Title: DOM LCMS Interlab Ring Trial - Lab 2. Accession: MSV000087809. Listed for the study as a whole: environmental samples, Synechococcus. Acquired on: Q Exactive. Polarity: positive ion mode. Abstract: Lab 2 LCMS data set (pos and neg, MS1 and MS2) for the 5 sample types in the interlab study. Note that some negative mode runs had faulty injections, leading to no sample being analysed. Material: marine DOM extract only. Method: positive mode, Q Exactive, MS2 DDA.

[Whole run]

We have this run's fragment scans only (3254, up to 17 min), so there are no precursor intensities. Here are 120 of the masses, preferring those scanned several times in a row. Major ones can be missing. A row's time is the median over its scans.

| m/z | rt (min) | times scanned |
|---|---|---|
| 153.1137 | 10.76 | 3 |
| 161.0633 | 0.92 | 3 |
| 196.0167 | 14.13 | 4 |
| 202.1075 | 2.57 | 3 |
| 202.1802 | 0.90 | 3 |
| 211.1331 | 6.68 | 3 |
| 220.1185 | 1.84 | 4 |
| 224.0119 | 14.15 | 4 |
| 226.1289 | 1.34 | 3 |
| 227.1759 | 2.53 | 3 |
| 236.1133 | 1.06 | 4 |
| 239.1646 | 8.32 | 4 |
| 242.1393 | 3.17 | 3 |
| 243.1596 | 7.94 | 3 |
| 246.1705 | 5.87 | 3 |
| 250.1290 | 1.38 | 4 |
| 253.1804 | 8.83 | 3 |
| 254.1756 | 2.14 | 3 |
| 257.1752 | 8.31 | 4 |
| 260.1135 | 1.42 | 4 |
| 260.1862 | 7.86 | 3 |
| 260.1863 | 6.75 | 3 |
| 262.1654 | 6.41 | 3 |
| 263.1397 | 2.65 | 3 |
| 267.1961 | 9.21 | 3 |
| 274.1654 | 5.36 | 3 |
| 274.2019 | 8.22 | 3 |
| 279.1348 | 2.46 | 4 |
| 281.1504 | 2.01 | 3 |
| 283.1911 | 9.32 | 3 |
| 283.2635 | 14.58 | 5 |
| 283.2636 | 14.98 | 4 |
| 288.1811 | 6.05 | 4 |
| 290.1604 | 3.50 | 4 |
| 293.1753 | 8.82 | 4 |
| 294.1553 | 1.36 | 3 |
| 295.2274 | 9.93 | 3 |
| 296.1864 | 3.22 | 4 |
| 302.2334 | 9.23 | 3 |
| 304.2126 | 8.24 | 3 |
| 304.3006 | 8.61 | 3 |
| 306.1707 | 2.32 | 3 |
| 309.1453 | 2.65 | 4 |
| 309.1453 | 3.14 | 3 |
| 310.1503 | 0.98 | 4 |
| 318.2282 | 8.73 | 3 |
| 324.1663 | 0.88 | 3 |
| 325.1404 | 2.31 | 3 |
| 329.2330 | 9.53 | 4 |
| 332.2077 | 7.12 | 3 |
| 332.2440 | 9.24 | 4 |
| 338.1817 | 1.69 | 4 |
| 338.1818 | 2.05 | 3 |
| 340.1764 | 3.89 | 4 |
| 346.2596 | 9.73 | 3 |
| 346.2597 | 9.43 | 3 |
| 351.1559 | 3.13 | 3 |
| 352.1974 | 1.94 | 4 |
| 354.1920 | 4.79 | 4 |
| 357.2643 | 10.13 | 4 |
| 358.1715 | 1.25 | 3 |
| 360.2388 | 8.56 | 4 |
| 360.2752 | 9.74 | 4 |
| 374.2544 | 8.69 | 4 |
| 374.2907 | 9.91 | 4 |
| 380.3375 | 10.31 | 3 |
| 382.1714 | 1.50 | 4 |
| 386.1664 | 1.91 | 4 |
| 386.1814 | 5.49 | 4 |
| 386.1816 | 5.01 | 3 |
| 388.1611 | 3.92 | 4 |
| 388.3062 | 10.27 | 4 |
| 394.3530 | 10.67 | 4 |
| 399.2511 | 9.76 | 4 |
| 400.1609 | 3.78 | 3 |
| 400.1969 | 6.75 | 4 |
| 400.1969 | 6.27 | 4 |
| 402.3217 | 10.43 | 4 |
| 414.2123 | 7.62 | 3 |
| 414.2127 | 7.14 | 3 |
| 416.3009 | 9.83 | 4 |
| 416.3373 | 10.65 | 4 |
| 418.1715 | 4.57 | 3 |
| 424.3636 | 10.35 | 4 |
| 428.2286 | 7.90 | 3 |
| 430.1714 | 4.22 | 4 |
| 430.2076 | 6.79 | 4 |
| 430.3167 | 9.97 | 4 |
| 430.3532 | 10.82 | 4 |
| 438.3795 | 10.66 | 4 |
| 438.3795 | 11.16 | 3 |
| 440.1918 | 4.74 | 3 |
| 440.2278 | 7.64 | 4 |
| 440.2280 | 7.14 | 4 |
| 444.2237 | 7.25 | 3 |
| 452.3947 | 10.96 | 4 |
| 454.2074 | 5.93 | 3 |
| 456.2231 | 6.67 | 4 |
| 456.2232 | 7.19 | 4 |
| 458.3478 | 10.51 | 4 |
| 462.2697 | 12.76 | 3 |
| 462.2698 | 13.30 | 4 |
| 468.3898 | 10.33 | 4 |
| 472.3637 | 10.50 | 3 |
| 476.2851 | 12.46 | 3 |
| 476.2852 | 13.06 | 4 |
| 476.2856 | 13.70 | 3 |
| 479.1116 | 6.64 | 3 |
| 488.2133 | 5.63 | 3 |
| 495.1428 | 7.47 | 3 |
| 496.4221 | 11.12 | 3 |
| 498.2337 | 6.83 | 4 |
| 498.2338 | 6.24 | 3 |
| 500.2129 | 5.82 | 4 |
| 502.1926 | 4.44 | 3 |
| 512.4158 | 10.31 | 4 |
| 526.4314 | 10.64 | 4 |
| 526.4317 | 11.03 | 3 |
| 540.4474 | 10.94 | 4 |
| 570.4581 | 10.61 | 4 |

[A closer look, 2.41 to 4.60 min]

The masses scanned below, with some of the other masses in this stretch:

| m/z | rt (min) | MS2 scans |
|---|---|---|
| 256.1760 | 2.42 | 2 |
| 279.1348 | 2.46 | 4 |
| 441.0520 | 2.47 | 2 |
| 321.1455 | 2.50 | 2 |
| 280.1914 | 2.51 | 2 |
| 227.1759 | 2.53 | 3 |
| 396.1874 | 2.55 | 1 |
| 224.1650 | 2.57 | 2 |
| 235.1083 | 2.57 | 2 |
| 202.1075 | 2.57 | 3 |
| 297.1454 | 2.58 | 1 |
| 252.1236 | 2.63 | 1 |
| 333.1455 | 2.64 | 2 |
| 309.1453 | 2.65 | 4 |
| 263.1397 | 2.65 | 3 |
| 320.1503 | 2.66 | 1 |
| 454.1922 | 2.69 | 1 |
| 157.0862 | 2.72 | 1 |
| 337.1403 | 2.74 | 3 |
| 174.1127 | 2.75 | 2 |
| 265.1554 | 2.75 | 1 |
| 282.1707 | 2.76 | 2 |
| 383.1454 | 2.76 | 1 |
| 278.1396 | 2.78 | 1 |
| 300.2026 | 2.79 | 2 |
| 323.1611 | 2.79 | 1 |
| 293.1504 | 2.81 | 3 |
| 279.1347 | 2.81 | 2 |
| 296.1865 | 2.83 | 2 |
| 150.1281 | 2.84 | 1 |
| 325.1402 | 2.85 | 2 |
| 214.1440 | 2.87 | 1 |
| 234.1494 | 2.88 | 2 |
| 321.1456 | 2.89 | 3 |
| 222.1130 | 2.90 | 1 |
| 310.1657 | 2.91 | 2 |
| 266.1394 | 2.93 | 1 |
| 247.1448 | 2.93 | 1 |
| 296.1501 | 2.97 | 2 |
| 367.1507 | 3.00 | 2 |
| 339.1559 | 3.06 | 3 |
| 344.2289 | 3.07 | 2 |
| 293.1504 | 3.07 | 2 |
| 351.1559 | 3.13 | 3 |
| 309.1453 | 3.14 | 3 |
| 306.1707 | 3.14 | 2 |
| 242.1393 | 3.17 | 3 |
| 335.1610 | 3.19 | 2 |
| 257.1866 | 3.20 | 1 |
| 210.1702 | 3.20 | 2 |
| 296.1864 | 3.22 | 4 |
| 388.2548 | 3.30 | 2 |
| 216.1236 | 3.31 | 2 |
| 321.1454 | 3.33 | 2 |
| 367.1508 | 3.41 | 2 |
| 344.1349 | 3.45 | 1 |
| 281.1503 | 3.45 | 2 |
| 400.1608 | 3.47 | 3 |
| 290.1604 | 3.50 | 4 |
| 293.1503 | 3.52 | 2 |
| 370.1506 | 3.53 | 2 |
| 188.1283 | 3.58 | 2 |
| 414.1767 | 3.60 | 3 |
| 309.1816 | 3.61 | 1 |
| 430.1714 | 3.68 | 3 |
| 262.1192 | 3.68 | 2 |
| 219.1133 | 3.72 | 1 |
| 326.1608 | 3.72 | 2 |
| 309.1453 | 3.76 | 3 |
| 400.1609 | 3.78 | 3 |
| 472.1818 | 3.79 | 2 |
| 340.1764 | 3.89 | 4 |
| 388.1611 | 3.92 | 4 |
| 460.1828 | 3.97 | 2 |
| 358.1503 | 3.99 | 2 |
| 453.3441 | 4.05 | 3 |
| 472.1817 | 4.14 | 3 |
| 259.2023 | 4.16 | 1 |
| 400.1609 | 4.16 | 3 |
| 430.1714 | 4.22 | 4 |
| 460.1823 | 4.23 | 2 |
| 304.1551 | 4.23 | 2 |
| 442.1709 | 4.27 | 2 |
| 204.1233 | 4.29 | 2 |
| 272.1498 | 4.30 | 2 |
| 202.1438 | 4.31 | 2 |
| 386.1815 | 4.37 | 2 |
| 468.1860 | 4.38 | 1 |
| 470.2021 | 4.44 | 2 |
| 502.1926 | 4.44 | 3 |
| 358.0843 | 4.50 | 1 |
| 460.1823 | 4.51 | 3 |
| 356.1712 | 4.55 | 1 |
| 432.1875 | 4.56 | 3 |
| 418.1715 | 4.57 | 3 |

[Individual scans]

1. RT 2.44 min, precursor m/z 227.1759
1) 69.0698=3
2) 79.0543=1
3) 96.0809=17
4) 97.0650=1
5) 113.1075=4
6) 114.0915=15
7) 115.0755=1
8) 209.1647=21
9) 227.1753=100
The ion is C12H23N2O2+.
Peaks:
- 227.1753 C12H23N2O2+ precursor
- 209.1647 C12H21N2O+ (H2O lost)
- 115.0755 C6H11O2+ (C6H12N2 lost)
- 114.0915 C6H12NO+ (C6H11NO lost)
- 113.1075 C6H13N2+ (C6H10O2 lost)
- 97.0650 C6H9O+ (C6H14N2O lost)
- 96.0809 C6H10N+ (C6H13NO2 lost)
- 79.0543 C6H7+ (C6H16N2O2 lost)
- 69.0698 C5H9+ (C7H14N2O2 lost)

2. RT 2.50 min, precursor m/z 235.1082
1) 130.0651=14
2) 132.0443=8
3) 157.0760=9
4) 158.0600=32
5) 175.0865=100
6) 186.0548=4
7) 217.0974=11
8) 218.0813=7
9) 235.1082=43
C12H15N2O3+; most likely C12H14N2O3 as [M+H]+. No structure assigned.
Candidates for C12H14N2O3 [M+H]+, with the chance of each:
- COC(=O)C(N)CC1C(=O)Nc2ccccc21 (in silico), p=0.15
- COC(=O)CC1c2ccccc2NC(=O)C1N, p=0.05
- COC(=O)C1CC2c3ccccc3NOC2N1, p=0.05
- COC(=O)C1CC2(O)c3ccccc3NC2N1, p=0.05
- other, p=0.70
Peaks:
- 235.1082 C12H15N2O3+ precursor
- 218.0813 C12H12NO3+ (NH3 lost)
- 217.0974 C12H13N2O2+ (H2O lost)
- 175.0865 C10H11N2O+ (C2H4O2 lost)
- 158.0600 C10H8NO+ (C2H7NO2 lost)
- 157.0760 C10H9N2+ (C2H6O3 lost)
- 132.0443 C8H6NO+ (C4H9NO2 lost)
- 130.0651 C9H8N+ (C3H7NO3 lost)

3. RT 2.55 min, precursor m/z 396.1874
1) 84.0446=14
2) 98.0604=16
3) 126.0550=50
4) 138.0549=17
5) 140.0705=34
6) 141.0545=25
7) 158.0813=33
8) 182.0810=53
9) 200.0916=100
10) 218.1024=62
C16H30NO10+; most likely C16H29NO10 as [M+H]+. No structure assigned.
Peaks:
- 218.1024 C9H16NO5+ (C7H14O5 lost)
- 200.0916 C9H14NO4+ (C7H16O6 lost)
- 182.0810 C9H12NO3+
- 158.0813 C7H12NO3+
- 141.0545 C7H9O3+
- 140.0705 C7H10NO2+
- 138.0549 C7H8NO2+
- 126.0550 C6H8NO2+
- 98.0604 C5H8NO+
- 84.0446 C4H6NO+

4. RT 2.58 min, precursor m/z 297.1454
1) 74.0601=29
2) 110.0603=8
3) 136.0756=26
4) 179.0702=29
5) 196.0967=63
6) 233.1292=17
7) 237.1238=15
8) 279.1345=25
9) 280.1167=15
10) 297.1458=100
C14H21N2O5+; most likely C14H20N2O5 as [M+H]+. No structure assigned. Likely class: Carboxylic acids and derivatives.
Peaks:
- 297.1458 C14H21N2O5+ precursor
- 279.1345 C14H19N2O4+ (H2O lost)
- 237.1238 C12H17N2O3+ (C2H4O2 lost)
- 233.1292 C13H17N2O2+ (CH2O2 + H2O lost)
- 196.0967 C10H14NO3+ (C4H7NO2 lost)
- 179.0702 C10H11O3+ (C4H10N2O2 lost)
- 136.0756 C8H10NO+ (C6H11NO4 lost)
- 110.0603 C6H8NO+ (C8H13NO4 lost)
- 74.0601 C3H8NO+

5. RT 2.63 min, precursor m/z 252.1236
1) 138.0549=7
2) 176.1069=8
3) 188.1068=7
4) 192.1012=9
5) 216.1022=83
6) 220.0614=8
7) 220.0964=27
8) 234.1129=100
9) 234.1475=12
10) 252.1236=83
C13H18NO4+; most likely C13H17NO4 as [M+H]+. No structure assigned.
Peaks:
- 252.1236 C13H18NO4+ precursor
- 234.1129 C13H16NO3+ (H2O lost)
- 220.0964 C12H14NO3+ (CH4O lost)
- 216.1022 C13H14NO2+ (2 H2O lost)
- 192.1012 C11H14NO2+ (C2H4O2 lost)
- 188.1068 C12H14NO+ (CH2O2 + H2O lost)
- 176.1069 C11H14NO+ (C2H4O3 lost)
- 138.0549 C7H8NO2+ (C6H10O2 lost)

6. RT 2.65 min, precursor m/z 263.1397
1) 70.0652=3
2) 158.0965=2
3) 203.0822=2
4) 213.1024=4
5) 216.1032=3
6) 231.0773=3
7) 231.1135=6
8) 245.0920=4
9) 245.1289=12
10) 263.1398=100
The ion is C14H19N2O3+.
Peaks:
- 263.1398 C14H19N2O3+ precursor
- 245.1289 C14H17N2O2+ (H2O lost)
- 231.1135 C13H15N2O2+ (CH4O lost)
- 213.1024 C13H13N2O+
- 203.0822 C11H11N2O2+ (C3H8O lost)
- 158.0965 C11H12N+ (C3H7NO3 lost)
- 70.0652 C4H8N+ (C10H11NO3 lost)

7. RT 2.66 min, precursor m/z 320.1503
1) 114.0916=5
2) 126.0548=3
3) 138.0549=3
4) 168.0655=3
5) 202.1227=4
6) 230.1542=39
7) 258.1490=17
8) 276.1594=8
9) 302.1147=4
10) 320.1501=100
C17H22NO5+; most likely C17H21NO5 as [M+H]+. No structure assigned.
Peaks:
- 320.1501 C17H22NO5+ precursor
- 276.1594 C16H22NO3+ (CO2 lost)
- 258.1490 C16H20NO2+ (CH2O3 lost)
- 230.1542 C15H20NO+ (C2H2O4 lost)
- 202.1227 C13H16NO+ (C4H6O4 lost)
- 168.0655 C8H10NO3+ (C9H12O2 lost)
- 138.0549 C7H8NO2+ (C10H14O3 lost)
- 126.0548 C6H8NO2+ (C11H14O3 lost)
- 114.0916 C6H12NO+

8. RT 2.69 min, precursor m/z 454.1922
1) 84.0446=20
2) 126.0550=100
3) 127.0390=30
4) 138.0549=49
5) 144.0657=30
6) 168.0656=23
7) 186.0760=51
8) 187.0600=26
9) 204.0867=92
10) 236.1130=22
The ion is C18H32NO12+. Likely class: Organooxygen compounds.
Peaks:
- 236.1130 C9H18NO6+
- 204.0867 C8H14NO5+
- 187.0600 C8H11O5+
- 186.0760 C8H12NO4+
- 168.0656 C8H10NO3+
- 144.0657 C6H10NO3+
- 138.0549 C7H8NO2+
- 127.0390 C6H7O3+
- 126.0550 C6H8NO2+
- 84.0446 C4H6NO+

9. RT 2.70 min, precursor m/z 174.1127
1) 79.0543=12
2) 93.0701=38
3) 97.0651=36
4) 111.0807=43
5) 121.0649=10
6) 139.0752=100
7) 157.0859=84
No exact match. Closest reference: gamma-Octanolactone, CCCCC1CCC(=O)O1 ([M+NH4]+ 160.1332), shifted by +13.9793 (+O -H2). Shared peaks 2, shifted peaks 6. Likely C8H12O3, observed as [M+NH4]+. Probably CH2 oxidized to a carbonyl; the site is not known. The formula is firmer than the structure.
Peaks:
- 157.0859 C8H13O3+ (NH3 lost)
- 139.0752 C8H11O2+ (H2O + NH3 lost)
- 121.0649 C8H9O+ (2 H2O + NH3 lost)
- 111.0807 C7H11O+ (CH5NO2 lost)
- 97.0651 C6H9O+ (C2H7NO2 lost)
- 79.0543 C6H7+

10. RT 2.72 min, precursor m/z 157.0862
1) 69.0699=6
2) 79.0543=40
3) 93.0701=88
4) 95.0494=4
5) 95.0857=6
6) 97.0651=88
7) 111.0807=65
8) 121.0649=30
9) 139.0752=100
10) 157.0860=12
Comes out with scan 9, and the two masses fit one molecule, C8H12O3, as [M+NH4]+ there and [M+H]+ here. That would make the ion C8H13O3+.
Peaks:
- 157.0860 C8H13O3+ precursor
- 139.0752 C8H11O2+ (H2O lost)
- 121.0649 C8H9O+ (2 H2O lost)
- 111.0807 C7H11O+ (CH2O2 lost)
- 97.0651 C6H9O+ (C2H4O2 lost)
- 95.0857 C7H11+ (CH2O3 lost)
- 95.0494 C6H7O+ (C2H6O2 lost)
- 93.0701 C7H9+ (CH2O2 + H2O lost)
- 79.0543 C6H7+ (C2H6O3 lost)
- 69.0699 C5H9+ (C3H4O3 lost)

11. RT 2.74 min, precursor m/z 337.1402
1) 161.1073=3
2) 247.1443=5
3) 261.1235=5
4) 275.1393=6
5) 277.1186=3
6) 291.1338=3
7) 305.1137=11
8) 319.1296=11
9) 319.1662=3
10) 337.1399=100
The ion is C16H21N2O6+.
Peaks:
- 337.1399 C16H21N2O6+ precursor
- 319.1296 C16H19N2O5+ (H2O lost)
- 305.1137 C15H17N2O5+ (CH4O lost)
- 291.1338 C15H19N2O4+ (CH2O2 lost)
- 277.1186 C14H17N2O4+ (C2H4O2 lost)
- 275.1393 C15H19N2O3+ (CH2O3 lost)
- 261.1235 C14H17N2O3+ (C2H4O3 lost)
- 247.1443 C14H19N2O2+ (C2H2O4 lost)
- 161.1073 C10H13N2+ (C6H8O6 lost)

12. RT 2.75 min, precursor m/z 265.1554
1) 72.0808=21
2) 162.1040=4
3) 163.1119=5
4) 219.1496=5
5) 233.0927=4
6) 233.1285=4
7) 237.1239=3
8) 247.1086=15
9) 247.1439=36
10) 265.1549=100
The ion is C14H21N2O3+.
Candidates for C14H20N2O3 [M+H]+, with the chance of each:
- CC(C)C(NC(=O)CNCc1ccccc1)C(=O)O, p=0.05
- Phenylalanylvaline, CC(C)C(NC(=O)C(N)Cc1ccccc1)C(=O)O, p=0.04
- Valylphenylalanine, CC(C)C(N)C(=O)NC(Cc1ccccc1)C(=O)O, p=0.04
- other, p=0.87
Peaks:
- 265.1549 C14H21N2O3+ precursor
- 247.1439 C14H19N2O2+ (H2O lost)
- 237.1239 C12H17N2O3+ (C2H4 lost)
- 233.1285 C13H17N2O2+ (CH4O lost)
- 219.1496 C13H19N2O+ (CH2O2 lost)
- 163.1119 C11H15O+ (C3H6N2O2 lost)
- 162.1040 C11H14O+•
- 72.0808 C4H10N+ (C10H11NO3 lost)

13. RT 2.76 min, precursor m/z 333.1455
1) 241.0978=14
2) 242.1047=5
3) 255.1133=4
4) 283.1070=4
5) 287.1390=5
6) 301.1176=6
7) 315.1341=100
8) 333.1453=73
C17H21N2O5+; most likely C17H20N2O5 as [M+H]+. No structure assigned.
Peaks:
- 333.1453 C17H21N2O5+ precursor
- 315.1341 C17H19N2O4+ (H2O lost)
- 301.1176 C16H17N2O4+ (CH4O lost)
- 287.1390 C16H19N2O3+ (CH2O2 lost)
- 241.0978 C14H13N2O2+ (C3H8O3 lost)

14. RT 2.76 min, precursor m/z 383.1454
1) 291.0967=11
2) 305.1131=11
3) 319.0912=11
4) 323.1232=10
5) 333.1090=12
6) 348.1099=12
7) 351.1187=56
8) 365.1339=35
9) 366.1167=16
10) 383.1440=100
C17H23N2O8+; most likely C17H22N2O8 as [M+H]+. No structure assigned.
Peaks:
- 383.1440 C17H23N2O8+ precursor
- 365.1339 C17H21N2O7+ (H2O lost)
- 351.1187 C16H19N2O7+ (CH4O lost)
- 333.1090 C16H17N2O6+
- 323.1232 C15H19N2O6+ (C2H4O2 lost)
- 319.0912 C15H15N2O6+
- 305.1131 C15H17N2O5+ (C2H6O3 lost)
- 291.0967 C14H15N2O5+ (C3H8O3 lost)

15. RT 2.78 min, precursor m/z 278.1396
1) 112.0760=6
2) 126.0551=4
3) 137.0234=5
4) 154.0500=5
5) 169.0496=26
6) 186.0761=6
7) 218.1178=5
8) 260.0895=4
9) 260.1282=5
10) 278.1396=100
The ion is C15H20NO4+.
Peaks:
- 278.1396 C15H20NO4+ precursor
- 260.1282 C15H18NO3+ (H2O lost)
- 218.1178 C13H16NO2+ (C2H4O2 lost)
- 186.0761 C8H12NO4+ (C7H8 lost)
- 169.0496 C8H9O4+ (C7H11N lost)
- 154.0500 C7H8NO3+ (C8H12O lost)
- 137.0234 C7H5O3+ (C8H15NO lost)
- 126.0551 C6H8NO2+ (C9H12O2 lost)
- 112.0760 C6H10NO+ (C9H10O3 lost)

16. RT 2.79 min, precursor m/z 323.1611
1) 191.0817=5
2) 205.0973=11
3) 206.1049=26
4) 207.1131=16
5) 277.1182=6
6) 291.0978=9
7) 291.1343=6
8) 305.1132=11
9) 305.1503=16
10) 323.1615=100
Ion formula probably C16H23N2O5+.
Peaks:
- 323.1615 C16H23N2O5+ precursor
- 305.1503 C16H21N2O4+ (H2O lost)
- 291.1343 C15H19N2O4+ (CH4O lost)
- 277.1182 C14H17N2O4+ (C2H6O lost)
- 207.1131 C11H15N2O2+ (C5H8O3 lost)
- 206.1049 C11H14N2O2+•
- 205.0973 C11H13N2O2+ (C5H10O3 lost)
- 191.0817 C10H11N2O2+ (C6H12O3 lost)

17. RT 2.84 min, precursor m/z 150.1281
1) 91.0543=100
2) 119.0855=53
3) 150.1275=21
The ion is C10H16N+. Likely class: Benzene and substituted derivatives.
Peaks:
- 150.1275 C10H16N+ precursor
- 119.0855 C9H11+ (CH5N lost)
- 91.0543 C7H7+ (C3H9N lost)

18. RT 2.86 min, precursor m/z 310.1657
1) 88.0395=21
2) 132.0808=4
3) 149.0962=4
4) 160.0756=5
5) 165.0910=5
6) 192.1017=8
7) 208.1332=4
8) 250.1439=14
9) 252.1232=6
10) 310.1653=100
The ion is C16H24NO5+.
Peaks:
- 310.1653 C16H24NO5+ precursor
- 252.1232 C13H18NO4+ (C3H6O lost)
- 250.1439 C14H20NO3+ (C2H4O2 lost)
- 208.1332 C12H18NO2+ (C4H6O3 lost)
- 192.1017 C11H14NO2+ (C5H10O3 lost)
- 165.0910 C10H13O2+ (C6H11NO3 lost)
- 160.0756 C10H10NO+ (C6H14O4 lost)
- 149.0962 C10H13O+ (C6H11NO4 lost)
- 132.0808 C9H10N+ (C7H14O5 lost)
- 88.0395 C3H6NO2+

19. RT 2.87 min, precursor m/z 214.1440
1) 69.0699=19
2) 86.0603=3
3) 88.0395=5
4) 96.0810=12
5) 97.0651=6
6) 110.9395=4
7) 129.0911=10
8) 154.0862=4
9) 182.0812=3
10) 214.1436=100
The ion is C11H20NO3+.
Peaks:
- 214.1436 C11H20NO3+ precursor
- 154.0862 C8H12NO2+ (C3H8O lost)
- 129.0911 C7H13O2+ (C4H7NO lost)
- 97.0651 C6H9O+ (C5H11NO2 lost)
- 96.0810 C6H10N+ (C5H10O3 lost)
- 88.0395 C3H6NO2+ (C8H14O lost)
- 86.0603 C4H8NO+ (C7H12O2 lost)
- 69.0699 C5H9+ (C6H11NO3 lost)

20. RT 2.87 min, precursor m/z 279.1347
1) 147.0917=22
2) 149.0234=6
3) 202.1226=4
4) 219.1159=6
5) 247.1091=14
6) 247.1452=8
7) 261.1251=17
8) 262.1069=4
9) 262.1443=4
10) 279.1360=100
Precursor loses NH3 to 262.1069, H2O to 261.1251, CH4O to 247.1091, C5H8O4 to 147.0917. By mass alone: 147.0917 C9H11N2+. Formula: undetermined. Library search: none.

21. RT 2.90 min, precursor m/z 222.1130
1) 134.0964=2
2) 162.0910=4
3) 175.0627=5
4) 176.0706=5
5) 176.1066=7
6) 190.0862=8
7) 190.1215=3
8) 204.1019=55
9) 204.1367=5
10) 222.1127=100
The ion is C12H16NO3+.
Peaks:
- 222.1127 C12H16NO3+ precursor
- 204.1019 C12H14NO2+ (H2O lost)
- 190.0862 C11H12NO2+ (CH4O lost)
- 176.1066 C11H14NO+ (CH2O2 lost)
- 176.0706 C10H10NO2+ (C2H6O lost)
- 162.0910 C10H12NO+ (C2H4O2 lost)

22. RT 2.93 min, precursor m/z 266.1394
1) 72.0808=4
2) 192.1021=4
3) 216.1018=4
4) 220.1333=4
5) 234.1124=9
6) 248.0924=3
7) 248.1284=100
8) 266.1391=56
The ion is C14H20NO4+.
Peaks:
- 266.1391 C14H20NO4+ precursor
- 248.1284 C14H18NO3+ (H2O lost)
- 234.1124 C13H16NO3+ (CH4O lost)
- 72.0808 C4H10N+ (C10H10O4 lost)

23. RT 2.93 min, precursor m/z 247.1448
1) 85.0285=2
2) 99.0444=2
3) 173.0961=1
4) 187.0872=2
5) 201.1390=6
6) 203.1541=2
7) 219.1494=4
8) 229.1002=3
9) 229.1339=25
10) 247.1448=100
The ion is C14H19N2O2+.
Peaks:
- 247.1448 C14H19N2O2+ precursor
- 229.1339 C14H17N2O+ (H2O lost)
- 219.1494 C13H19N2O+ (CO lost)
- 203.1541 C13H19N2+ (CO2 lost)
- 201.1390 C13H17N2+ (CH2O2 lost)
- 187.0872 C11H11N2O+ (C3H8O lost)
- 173.0961 C12H13O+ (C2H6N2O lost)
- 99.0444 C5H7O2+ (C9H12N2 lost)
- 85.0285 C4H5O2+ (C10H14N2 lost)

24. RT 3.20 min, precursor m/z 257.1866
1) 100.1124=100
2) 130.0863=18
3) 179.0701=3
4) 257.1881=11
C13H25N2O3+; most likely C13H24N2O3 as [M+H]+. No structure assigned. Likely class: Carboxylic acids and derivatives.
Candidates for C13H24N2O3 [M+H]+, with the chance of each:
- CCC(C)C(NC)C(=O)N1CCCC1C(=O)OC (in silico), p=0.12
- other, p=0.88
Peaks:
- 257.1881 C13H25N2O3+ precursor
- 130.0863 C6H12NO2+ (C7H13NO lost)
- 100.1124 C6H14N+ (C7H11NO3 lost)

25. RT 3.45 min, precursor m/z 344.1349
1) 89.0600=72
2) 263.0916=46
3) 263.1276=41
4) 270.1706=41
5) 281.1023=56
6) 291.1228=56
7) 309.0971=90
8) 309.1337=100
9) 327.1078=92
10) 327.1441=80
Ion formula probably C15H22NO8+.
Peaks:
- 327.1078 C15H19O8+ (NH3 lost)
- 309.0971 C15H17O7+ (H2O + NH3 lost)
- 281.1023 C14H17O6+ (CH5NO2 lost)
- 263.0916 C14H15O5+
- 89.0600 C4H9O2+

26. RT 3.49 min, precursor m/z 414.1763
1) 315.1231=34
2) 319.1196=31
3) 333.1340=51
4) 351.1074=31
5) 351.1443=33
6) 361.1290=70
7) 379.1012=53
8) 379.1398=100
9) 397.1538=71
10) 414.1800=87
Precursor loses H2O + NH3 to 379.1398. Formula: undetermined. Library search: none.

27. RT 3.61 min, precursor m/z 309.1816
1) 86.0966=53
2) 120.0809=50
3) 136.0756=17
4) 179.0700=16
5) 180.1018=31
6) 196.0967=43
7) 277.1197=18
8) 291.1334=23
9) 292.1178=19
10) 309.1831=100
Tentative formulas, best first: C16H25N2O4+ 0.84. The first would be C16H24N2O4 as [M+H]+. Under C16H25N2O4+: fragments: 196.0967 C10H14NO3+, 180.1018 C10H14NO2+, 179.0700 C10H11O3+, 136.0756 C8H10NO+, 120.0809 C8H10N+, 86.0966 C5H12N+. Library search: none.

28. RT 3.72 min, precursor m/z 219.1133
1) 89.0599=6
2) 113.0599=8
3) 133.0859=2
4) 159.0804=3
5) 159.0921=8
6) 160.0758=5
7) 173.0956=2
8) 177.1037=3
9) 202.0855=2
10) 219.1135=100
C12H15N2O2+; most likely C12H14N2O2 as [M+H]+. No structure assigned.
Candidates for C12H14N2O2 [M+H]+, with the chance of each:
- N-Acetylserotonin, CC(=O)NCCc1c[nH]c2ccc(O)cc12, p=0.29
- other, p=0.71
Peaks:
- 219.1135 C12H15N2O2+ precursor
- 202.0855 C12H12NO2+ (NH3 lost)
- 160.0758 C10H10NO+ (C2H5NO lost)
- 159.0921 C10H11N2+ (C2H4O2 lost)
- 159.0804 C11H11O+ (CH4N2O lost)
- 113.0599 C6H9O2+ (C6H6N2 lost)

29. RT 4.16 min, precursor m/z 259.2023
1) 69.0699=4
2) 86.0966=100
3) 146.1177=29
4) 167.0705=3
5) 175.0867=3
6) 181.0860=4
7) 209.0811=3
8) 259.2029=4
Tentatively Leu-leu-ome, COC(=O)C(CC(C)C)NC(=O)C(N)CC(C)C or a related isomer (C13H26N2O3, [M+H]+).
Peaks:
- 259.2029 C13H27N2O3+ precursor
- 146.1177 C7H16NO2+ (C6H11NO lost)
- 86.0966 C5H12N+ (C8H15NO3 lost)
- 69.0699 C5H9+ (C8H18N2O3 lost)

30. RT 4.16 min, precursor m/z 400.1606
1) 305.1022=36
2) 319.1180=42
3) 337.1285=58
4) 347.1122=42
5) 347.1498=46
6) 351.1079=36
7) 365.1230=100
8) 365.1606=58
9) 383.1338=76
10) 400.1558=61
Precursor loses NH3 to 383.1338, H2O + NH3 to 365.1230. Formula: undetermined. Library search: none.

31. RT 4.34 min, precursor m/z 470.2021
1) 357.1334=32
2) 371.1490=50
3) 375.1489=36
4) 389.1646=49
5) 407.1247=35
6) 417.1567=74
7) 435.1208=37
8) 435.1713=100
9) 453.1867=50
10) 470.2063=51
Formula: undetermined. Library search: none.

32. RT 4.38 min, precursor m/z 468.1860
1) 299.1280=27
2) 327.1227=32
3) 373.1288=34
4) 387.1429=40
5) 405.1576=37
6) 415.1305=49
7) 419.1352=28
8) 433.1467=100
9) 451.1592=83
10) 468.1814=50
Precursor loses NH3 to 451.1592. Formula: undetermined. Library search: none.

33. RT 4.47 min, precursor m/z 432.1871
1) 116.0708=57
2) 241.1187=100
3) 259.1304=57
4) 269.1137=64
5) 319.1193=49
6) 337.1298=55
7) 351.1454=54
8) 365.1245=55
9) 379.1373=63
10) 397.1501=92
The ion is C19H30NO10+.
Peaks:
- 397.1501 C19H25O9+ (H2O + NH3 lost)
- 379.1373 C19H23O8+ (2 H2O + NH3 lost)
- 365.1245 C18H21O8+
- 351.1454 C18H23O7+
- 337.1298 C17H21O7+
- 319.1193 C17H19O6+

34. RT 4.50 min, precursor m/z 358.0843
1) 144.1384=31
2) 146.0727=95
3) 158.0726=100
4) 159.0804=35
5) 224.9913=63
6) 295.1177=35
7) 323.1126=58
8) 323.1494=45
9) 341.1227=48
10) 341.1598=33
Probably not a sample metabolite as such: calcium adduct ion, CaC10H24NO8S+.

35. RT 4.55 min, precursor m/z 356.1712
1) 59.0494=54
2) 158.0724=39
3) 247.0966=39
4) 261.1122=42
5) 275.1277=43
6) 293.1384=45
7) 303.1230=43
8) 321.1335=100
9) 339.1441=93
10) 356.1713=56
The ion is C17H26NO7+. A better scan would help confirm this.
Peaks:
- 356.1713 C17H26NO7+ precursor
- 339.1441 C17H23O7+ (NH3 lost)
- 321.1335 C17H21O6+ (H2O + NH3 lost)
- 303.1230 C17H19O5+ (2 H2O + NH3 lost)
- 293.1384 C16H21O5+ (CH5NO2 lost)
- 275.1277 C16H19O4+
- 261.1122 C15H17O4+
- 247.0966 C14H15O4+
- 158.0724 C11H10O+•
- 59.0494 C3H7O+

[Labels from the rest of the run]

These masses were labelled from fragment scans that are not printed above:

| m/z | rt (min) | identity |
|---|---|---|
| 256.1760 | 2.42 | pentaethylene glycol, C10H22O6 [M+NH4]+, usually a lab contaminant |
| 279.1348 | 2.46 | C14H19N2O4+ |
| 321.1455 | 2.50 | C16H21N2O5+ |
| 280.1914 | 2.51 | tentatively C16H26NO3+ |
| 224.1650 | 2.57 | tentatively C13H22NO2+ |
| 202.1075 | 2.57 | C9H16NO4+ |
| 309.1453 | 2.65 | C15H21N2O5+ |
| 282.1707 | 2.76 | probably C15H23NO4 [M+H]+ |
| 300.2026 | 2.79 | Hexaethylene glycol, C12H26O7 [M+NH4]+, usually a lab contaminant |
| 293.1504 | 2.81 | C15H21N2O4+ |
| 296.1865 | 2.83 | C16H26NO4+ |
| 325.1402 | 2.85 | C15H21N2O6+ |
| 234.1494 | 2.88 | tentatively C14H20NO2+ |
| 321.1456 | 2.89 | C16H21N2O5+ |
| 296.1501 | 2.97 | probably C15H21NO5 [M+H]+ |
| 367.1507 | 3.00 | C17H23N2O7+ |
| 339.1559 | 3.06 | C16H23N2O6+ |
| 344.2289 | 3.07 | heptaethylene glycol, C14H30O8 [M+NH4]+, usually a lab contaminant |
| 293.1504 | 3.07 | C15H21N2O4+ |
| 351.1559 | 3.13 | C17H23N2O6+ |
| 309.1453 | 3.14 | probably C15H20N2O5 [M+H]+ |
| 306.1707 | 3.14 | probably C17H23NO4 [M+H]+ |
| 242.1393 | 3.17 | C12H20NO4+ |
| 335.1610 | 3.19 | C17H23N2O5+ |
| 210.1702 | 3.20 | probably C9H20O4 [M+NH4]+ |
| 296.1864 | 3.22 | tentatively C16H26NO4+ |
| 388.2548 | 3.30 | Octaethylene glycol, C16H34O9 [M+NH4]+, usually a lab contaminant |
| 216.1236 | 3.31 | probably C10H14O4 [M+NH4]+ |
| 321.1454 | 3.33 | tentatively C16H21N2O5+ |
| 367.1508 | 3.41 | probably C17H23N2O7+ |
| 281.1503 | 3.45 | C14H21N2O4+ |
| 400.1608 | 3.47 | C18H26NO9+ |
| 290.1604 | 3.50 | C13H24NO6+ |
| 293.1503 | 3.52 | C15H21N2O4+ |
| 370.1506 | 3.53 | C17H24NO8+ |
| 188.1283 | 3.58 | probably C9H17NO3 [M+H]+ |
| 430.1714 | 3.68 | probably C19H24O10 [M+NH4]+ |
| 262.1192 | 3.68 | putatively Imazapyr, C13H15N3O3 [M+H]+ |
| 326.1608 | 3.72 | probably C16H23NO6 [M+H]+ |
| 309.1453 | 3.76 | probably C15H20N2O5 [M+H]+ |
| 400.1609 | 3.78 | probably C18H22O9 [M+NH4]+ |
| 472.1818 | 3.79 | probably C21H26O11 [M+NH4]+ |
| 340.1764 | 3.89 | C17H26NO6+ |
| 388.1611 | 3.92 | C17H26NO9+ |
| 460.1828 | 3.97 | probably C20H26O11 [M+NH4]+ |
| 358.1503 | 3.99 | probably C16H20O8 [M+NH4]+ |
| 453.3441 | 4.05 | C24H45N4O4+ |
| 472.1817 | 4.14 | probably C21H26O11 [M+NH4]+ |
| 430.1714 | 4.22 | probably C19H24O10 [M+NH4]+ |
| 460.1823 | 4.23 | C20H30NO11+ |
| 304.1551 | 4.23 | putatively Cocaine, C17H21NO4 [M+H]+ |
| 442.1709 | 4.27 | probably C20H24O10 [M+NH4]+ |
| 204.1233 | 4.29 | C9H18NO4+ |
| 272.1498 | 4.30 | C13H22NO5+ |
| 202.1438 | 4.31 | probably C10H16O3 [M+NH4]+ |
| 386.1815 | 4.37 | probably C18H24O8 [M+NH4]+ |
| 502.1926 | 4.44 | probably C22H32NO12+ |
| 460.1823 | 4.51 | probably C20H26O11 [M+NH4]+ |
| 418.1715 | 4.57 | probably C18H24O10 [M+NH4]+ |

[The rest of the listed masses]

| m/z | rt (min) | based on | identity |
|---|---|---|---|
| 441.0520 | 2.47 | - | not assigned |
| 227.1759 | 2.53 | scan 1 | C12H23N2O2+ |
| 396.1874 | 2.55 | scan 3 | probably C16H29NO10 [M+H]+ |
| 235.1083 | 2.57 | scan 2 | probably C12H14N2O3 [M+H]+ |
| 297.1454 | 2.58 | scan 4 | probably C14H20N2O5 [M+H]+ |
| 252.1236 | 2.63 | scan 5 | probably C13H17NO4 [M+H]+ |
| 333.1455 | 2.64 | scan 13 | probably C17H20N2O5 [M+H]+ |
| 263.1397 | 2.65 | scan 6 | C14H19N2O3+ |
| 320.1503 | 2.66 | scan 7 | probably C17H21NO5 [M+H]+ |
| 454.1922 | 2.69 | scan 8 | C18H32NO12+ |
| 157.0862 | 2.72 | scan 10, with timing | probably [M+H]+ of the molecule that gives 174.1127 (C8H12O3) |
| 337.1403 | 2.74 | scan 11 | C16H21N2O6+ |
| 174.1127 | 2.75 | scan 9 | probably C8H12O3 [M+NH4]+ |
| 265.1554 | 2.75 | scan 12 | C14H21N2O3+ |
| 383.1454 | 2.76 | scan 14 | probably C17H22N2O8 [M+H]+ |
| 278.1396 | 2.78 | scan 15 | C15H20NO4+ |
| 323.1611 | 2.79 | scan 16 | tentatively C16H23N2O5+ |
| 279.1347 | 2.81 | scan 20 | not assigned |
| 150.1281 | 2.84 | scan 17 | C10H16N+ |
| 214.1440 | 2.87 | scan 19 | C11H20NO3+ |
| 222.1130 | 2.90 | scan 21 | C12H16NO3+ |
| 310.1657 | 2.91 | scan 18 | C16H24NO5+ |
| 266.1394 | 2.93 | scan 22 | C14H20NO4+ |
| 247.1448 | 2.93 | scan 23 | C14H19N2O2+ |
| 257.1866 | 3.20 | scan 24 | probably C13H24N2O3 [M+H]+ |
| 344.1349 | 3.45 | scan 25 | tentatively C15H22NO8+ |
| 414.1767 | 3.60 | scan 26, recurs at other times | not assigned (perhaps background, or a peak's tail) |
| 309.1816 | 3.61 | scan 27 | not assigned |
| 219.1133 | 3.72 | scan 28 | probably C12H14N2O2 [M+H]+ |
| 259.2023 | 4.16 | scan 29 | tentatively Leu-leu-ome or an isomer, C13H26N2O3 [M+H]+ |
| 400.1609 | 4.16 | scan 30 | not assigned |
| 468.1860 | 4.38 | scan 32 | not assigned |
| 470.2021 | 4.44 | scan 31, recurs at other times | not assigned (perhaps background, or a peak's tail) |
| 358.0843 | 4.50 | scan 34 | probably a calcium adduct ion |
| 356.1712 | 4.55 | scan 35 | probably C17H26NO7+ |
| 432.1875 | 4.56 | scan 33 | C19H30NO10+ |

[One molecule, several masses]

- At 2.75 min, 2 masses probably come from one molecule, C8H12O3: 174.1127 [M+NH4]+ and 157.0862 [M+H]+.